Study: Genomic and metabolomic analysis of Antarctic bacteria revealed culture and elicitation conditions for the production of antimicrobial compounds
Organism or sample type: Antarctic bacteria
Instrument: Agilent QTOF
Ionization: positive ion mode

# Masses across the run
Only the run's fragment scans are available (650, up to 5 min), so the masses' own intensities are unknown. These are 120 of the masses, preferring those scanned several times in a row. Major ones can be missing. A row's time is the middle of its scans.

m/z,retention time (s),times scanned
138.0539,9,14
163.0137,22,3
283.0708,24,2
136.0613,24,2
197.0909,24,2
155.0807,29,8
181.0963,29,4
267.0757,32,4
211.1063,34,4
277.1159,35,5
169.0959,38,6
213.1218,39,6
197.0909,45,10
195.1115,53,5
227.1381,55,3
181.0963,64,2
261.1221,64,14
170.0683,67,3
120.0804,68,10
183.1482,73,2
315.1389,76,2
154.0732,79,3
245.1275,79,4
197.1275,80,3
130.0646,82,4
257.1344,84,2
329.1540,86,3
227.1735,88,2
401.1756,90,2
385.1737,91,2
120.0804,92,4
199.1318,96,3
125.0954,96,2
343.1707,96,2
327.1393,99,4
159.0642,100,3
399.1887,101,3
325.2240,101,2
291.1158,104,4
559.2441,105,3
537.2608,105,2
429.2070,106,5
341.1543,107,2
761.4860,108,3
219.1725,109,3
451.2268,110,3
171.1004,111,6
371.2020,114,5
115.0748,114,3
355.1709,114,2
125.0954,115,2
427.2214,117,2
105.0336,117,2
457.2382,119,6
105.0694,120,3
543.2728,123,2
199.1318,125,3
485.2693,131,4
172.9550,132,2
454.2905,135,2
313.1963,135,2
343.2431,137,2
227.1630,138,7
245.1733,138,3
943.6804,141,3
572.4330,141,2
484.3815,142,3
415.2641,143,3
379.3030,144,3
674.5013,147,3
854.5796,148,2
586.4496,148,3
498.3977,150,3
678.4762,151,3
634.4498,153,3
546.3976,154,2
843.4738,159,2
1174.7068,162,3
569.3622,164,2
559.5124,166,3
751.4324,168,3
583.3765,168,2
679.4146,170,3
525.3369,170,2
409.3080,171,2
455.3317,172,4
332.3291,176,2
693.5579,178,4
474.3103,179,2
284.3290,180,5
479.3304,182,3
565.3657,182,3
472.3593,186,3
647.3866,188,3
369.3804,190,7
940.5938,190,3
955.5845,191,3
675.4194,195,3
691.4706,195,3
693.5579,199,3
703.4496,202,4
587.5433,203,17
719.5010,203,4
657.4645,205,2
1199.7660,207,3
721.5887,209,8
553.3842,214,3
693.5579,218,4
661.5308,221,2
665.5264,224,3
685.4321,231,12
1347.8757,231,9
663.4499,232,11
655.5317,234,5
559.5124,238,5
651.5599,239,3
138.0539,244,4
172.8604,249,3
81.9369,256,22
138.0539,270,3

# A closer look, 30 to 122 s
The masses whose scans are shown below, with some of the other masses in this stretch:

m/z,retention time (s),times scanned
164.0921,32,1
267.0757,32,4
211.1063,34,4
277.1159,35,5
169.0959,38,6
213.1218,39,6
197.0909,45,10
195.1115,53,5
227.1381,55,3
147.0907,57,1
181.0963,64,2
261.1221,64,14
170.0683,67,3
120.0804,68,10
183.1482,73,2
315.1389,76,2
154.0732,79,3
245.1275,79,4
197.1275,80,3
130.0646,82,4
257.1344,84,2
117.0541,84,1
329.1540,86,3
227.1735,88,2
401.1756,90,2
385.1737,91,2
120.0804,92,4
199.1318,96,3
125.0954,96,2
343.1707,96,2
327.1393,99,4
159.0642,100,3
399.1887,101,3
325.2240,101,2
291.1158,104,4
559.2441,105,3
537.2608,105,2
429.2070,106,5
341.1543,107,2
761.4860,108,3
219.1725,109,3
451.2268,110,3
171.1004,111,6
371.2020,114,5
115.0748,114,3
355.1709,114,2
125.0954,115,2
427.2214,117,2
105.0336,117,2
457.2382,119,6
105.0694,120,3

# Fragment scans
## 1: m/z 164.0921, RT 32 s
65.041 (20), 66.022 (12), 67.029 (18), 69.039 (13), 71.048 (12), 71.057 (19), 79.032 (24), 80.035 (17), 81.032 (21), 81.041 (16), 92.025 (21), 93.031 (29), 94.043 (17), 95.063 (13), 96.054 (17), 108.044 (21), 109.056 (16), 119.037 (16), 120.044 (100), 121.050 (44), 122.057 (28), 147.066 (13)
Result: Level 3: C7H9N5 | [M+H]+ | 6-dimethylaminopurine or isomer | CN(C)c1ncnc2[nH]cnc12.
Peak assignments: 67.029 C3H3N2+ | 92.025 C4H2N3+ | 96.054 C4H6N3+

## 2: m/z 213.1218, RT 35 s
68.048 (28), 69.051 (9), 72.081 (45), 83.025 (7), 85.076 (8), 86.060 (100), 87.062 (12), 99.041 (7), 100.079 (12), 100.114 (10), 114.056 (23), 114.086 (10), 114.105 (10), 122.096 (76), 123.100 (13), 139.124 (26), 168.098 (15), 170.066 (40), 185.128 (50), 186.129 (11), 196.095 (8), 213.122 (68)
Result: C10H17N2O3+; most likely C10H16N2O3 as [M+H]+. No structure assigned.
Peak assignments: 68.048 C4H6N+ | 72.081 C4H10N+ | 83.025 C3H3N2O+ | 85.076 C4H9N2+ | 86.060 C4H8NO+ | 114.056 C5H8NO2+ | 122.096 C8H12N+ | 139.124 C8H15N2+ | 185.128 C9H17N2O2+ | 196.095 C10H14NO3+ | 213.122 C10H17N2O3+ precursor
Possible structures for C10H16N2O3 [M+H]+ (probability): CC(C)C1NC(=O)C2CC(O)CN2C1=O: 0.48 | CC(C)C1NC(=O)C2C(O)CCN2C1=O: 0.06 | not listed: 0.46

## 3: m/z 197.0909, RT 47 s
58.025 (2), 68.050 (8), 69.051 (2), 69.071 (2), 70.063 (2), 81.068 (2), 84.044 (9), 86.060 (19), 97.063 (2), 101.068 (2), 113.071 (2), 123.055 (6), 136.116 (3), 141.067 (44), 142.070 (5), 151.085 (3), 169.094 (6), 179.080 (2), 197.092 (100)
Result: Ion formula C9H13N2O3+; adduct and structure open.
Peak assignments: 68.050 C4H6N+ | 84.044 C4H6NO+ | 86.060 C4H8NO+ | 97.063 C6H9O+ | 113.071 C5H9N2O+ | 123.055 C6H7N2O+ | 141.067 C6H9N2O2+ | 151.085 C8H11N2O+ | 179.080 C9H11N2O2+ | 197.092 C9H13N2O3+ precursor
Possible structures (probability): CC=C1NC(=O)C2CC(O)CN2C1=O as [M+H]+ (in silico): 0.11 | O=C1NC(CCO)C(=O)N2CC(O)CC12 as [M+H-H2O]+: 0.05 | not listed: 0.84

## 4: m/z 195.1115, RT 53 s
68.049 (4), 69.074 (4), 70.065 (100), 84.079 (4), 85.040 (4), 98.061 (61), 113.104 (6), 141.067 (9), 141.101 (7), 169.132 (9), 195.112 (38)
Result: Ion formula C10H15N2O2+; adduct and structure open.
Peak assignments: 68.049 C4H6N+ | 70.065 C4H8N+ | 84.079 C5H10N+ | 85.040 C3H5N2O+ | 98.061 C5H8NO+ | 141.067 C6H9N2O2+ | 141.101 C7H13N2O+ | 195.112 C10H15N2O2+ precursor

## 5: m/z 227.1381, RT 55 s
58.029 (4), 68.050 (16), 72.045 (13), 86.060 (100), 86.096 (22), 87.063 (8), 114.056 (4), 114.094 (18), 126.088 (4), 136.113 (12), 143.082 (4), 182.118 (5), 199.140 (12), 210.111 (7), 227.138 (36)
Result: C11H18N2O3, seen as [M+H]+. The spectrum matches cyclo(L-Leu-L-4-Hyp), CC(C)CC1NC(=O)C2CC(O)CN2C1=O (MSI level 2). Isomers are not excluded.
Peak assignments: 68.050 C4H6N+ | 72.045 C3H6NO+ | 86.060 C4H8NO+ | 86.096 C5H12N+ | 114.056 C5H8NO2+ | 136.113 C9H14N+ | 143.082 C6H11N2O2+ | 182.118 C10H16NO2+ | 210.111 C11H16NO3+ | 227.138 C11H19N2O3+ precursor

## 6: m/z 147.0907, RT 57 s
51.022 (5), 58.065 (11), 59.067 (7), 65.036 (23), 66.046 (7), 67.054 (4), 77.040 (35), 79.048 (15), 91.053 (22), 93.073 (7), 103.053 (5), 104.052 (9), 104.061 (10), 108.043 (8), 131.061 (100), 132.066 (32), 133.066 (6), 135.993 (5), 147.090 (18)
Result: Level 3: C9H10N2 | [M+H]+ | Dimethylbenzimidazole or isomer | Cc1cc2nc[nH]c2cc1C.
Peak assignments: 77.040 C6H5+ | 91.053 C7H7+ | 103.053 C8H7+ | 131.061 C8H7N2+ | 147.090 C9H11N2+ precursor

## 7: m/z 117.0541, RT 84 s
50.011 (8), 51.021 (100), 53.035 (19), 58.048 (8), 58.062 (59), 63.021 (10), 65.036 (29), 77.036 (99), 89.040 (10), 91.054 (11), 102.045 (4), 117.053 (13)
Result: Ion formula probably C5H9O3+. Much of the strong signal is not assigned to this ion.

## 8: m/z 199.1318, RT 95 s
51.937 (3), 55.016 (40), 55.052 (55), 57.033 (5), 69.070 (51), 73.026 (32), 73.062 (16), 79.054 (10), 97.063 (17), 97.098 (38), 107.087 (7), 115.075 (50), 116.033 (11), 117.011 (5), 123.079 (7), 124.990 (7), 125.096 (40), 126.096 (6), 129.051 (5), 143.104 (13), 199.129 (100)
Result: Fragments with one fitting formula: 69.070 C5H9+, 57.033 C3H5O+.

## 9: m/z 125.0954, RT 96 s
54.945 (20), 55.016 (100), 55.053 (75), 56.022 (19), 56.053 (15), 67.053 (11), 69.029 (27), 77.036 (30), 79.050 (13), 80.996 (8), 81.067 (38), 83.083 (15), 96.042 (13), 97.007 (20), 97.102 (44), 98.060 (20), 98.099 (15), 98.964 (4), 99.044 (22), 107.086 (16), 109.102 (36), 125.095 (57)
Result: Ion formula C8H13O+; adduct and structure open. Much of the strong signal is not assigned to this ion.

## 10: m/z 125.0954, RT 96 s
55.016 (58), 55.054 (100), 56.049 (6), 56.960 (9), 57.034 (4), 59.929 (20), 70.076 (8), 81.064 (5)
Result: Ion formula C8H13O+; adduct and structure open.
Peak assignments: 55.054 C4H7+ | 57.034 C3H5O+
Possible structures (probability): gamma-Octanolactone, CCCCC1CCC(=O)O1 as [M+H-H2O]+: 0.26 | CCCC1CCCC(=O)O1 as [M+H-H2O]+: 0.07 | 2,6-Octadienal, CC=CCCC=CC=O as [M+H]+: 0.05 | not listed: 0.62

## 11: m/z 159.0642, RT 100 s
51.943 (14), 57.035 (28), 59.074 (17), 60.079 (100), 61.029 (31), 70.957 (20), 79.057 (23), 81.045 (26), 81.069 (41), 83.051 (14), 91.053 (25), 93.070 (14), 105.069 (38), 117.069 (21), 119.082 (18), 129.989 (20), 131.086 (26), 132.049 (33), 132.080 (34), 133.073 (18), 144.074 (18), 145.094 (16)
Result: Ion formula probably C7H11O4+. A better scan would help confirm this. Much of the strong signal is not assigned to this ion.

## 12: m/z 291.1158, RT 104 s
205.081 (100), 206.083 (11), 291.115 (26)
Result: Candidate ion formulas, none certain: C15H19N2O2S+, score 0.54. Top candidate: [M+H]+ of C15H18N2O2S.

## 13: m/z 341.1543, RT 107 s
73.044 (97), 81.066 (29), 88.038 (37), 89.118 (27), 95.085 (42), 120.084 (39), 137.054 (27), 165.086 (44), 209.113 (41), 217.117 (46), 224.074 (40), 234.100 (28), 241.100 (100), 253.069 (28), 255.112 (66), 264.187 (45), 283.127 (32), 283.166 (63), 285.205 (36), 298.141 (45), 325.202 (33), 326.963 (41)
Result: Losses from the precursor: C5H8O4 to 209.113. Fragments with one fitting formula: 88.038 C3H6NO2+.

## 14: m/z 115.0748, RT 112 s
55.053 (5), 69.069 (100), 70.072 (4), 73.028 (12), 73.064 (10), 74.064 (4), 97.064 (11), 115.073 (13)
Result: C6H11O2+; most likely C6H10O2 as [M+H]+. No structure assigned.
Peak assignments: 55.053 C4H7+ | 69.069 C5H9+ | 73.028 C3H5O2+ | 73.064 C4H9O+ | 97.064 C6H9O+

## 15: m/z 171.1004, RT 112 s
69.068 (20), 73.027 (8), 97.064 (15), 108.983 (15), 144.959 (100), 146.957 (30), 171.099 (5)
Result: Fragments with one fitting formula: 73.027 C3H5O2+, 69.068 C5H9+.

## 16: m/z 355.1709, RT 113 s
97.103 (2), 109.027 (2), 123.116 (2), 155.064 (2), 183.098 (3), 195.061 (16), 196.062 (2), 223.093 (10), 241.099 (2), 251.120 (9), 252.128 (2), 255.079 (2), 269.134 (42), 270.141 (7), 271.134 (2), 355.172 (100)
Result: C16H28NaO7+; most likely C16H28O7 as [M+Na]+. No structure assigned.
Peak assignments: 123.116 C9H15+ | 183.098 C8H16NaO3+ | 195.061 C8H12NaO4+ | 223.093 C10H16NaO4+ | 269.134 C12H22NaO5+ | 355.172 C16H28NaO7+ precursor
Possible structures for C16H28O7 [M+Na]+ (probability): CCCCCC(O)CC(=O)OC(C)CC(=O)OC(C)CC(=O)O (in silico): 0.13 | not listed: 0.87

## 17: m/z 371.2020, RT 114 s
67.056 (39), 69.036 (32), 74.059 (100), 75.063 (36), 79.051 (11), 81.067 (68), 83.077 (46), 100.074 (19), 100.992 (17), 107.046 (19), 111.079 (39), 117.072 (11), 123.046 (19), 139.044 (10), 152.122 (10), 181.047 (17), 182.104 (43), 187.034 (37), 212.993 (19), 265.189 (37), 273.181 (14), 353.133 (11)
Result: Fragments with one fitting formula: 74.059 C3H8NO+.

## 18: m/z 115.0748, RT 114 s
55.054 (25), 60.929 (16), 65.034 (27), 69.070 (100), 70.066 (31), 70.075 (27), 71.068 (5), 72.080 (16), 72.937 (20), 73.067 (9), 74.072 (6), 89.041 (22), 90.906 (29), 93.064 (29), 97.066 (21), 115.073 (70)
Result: Losses from the precursor: CH2O2 to 69.070, C2H4O2 to 55.054. Fragments with one fitting formula: 74.072 C2H8N3+, 70.066 C4H8N+, 69.070 C5H9+, 55.054 C4H7+. Often a marker: 70.066 (proline immonium); isomers are possible.

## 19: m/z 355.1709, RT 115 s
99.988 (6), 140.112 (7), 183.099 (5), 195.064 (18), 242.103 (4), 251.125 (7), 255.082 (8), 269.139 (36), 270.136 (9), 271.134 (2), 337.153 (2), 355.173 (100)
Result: C16H28NaO7+; most likely C16H28O7 as [M+Na]+. No structure assigned.
Peak assignments: 255.082 C10H16NaO6+ | 269.139 C14H21O5+ | 355.173 C16H28NaO7+ precursor
Possible structures for C16H28O7 [M+Na]+ (probability): CCCCCC(O)CC(=O)OC(C)CC(=O)OC(C)CC(=O)O (in silico): 0.13 | not listed: 0.87

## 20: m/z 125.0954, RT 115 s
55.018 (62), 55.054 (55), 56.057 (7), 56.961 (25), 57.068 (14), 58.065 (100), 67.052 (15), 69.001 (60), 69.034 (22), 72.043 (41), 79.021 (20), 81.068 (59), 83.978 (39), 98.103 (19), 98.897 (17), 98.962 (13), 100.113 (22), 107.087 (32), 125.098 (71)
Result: Losses from the precursor: C4H8 to 69.034. Fragments with one fitting formula: 58.065 C3H8N+, 57.068 C4H9+, 55.054 C4H7+, 55.018 C3H3O+.

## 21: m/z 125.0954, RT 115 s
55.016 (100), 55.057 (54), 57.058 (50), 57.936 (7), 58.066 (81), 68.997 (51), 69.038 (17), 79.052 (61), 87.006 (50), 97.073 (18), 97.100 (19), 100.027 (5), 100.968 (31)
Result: Ion formula probably C8H13O+. Much of the strong signal is not assigned to this ion.

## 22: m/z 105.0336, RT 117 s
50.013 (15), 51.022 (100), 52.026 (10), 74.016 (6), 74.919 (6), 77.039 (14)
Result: Ion formula probably C7H5O+. A better scan would help confirm this.
Peak assignments: 51.022 C4H3+ | 77.039 C6H5+

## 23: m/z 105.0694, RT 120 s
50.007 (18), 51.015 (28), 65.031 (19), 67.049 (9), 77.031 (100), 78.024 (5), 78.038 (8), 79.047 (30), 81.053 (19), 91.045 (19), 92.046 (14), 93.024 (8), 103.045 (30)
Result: Ion formula probably C8H9+. A better scan would help confirm this. Much of the strong signal is not assigned to this ion.

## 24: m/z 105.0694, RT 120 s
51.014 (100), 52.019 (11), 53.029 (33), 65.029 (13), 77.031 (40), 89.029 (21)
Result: Ion formula probably C8H9+. Much of the strong signal is not assigned to this ion.

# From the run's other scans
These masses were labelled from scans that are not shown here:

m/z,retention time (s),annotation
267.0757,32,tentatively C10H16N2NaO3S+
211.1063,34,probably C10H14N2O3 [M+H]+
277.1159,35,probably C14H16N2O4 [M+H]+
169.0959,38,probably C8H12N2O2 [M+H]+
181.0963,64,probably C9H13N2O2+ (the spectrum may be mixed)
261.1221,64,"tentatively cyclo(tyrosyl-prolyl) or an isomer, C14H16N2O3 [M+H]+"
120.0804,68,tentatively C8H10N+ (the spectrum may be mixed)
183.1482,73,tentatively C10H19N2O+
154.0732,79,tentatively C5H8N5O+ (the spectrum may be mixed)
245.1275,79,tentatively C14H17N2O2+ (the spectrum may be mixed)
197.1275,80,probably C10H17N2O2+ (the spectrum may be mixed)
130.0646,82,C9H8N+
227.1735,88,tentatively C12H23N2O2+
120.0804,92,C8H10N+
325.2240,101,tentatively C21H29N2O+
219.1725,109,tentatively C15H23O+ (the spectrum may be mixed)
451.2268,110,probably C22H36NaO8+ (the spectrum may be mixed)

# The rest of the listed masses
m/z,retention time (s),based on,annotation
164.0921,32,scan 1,"tentatively 6-dimethylaminopurine or an isomer, C7H9N5 [M+H]+"
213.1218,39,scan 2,probably C10H16N2O3 [M+H]+
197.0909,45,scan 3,C9H13N2O3+
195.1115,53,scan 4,C10H15N2O2+
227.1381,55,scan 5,"putatively cyclo(L-Leu-L-4-Hyp) or an isomer, C11H18N2O3 [M+H]+"
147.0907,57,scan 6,"tentatively Dimethylbenzimidazole or an isomer, C9H10N2 [M+H]+"
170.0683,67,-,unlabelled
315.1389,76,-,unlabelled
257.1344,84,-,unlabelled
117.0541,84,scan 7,tentatively C5H9O3+ (the spectrum may be mixed)
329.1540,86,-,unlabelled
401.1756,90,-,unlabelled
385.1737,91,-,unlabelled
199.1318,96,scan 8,unlabelled
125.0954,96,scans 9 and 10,probably C8H13O+ (the spectrum may be mixed)
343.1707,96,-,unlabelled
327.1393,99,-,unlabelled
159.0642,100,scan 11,tentatively C7H11O4+ (the spectrum may be mixed)
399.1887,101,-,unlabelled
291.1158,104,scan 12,unlabelled
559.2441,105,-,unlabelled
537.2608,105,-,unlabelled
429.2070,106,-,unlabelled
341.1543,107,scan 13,unlabelled
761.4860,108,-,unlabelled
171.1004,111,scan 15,unlabelled
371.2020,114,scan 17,unlabelled
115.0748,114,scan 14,probably C6H10O2 [M+H]+
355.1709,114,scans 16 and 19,probably C16H28O7 [M+Na]+
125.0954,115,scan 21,tentatively C8H13O+ (the spectrum may be mixed)
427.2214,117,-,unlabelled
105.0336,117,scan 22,tentatively C7H5O+
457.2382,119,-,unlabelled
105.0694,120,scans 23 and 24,tentatively C8H9+ (the spectrum may be mixed)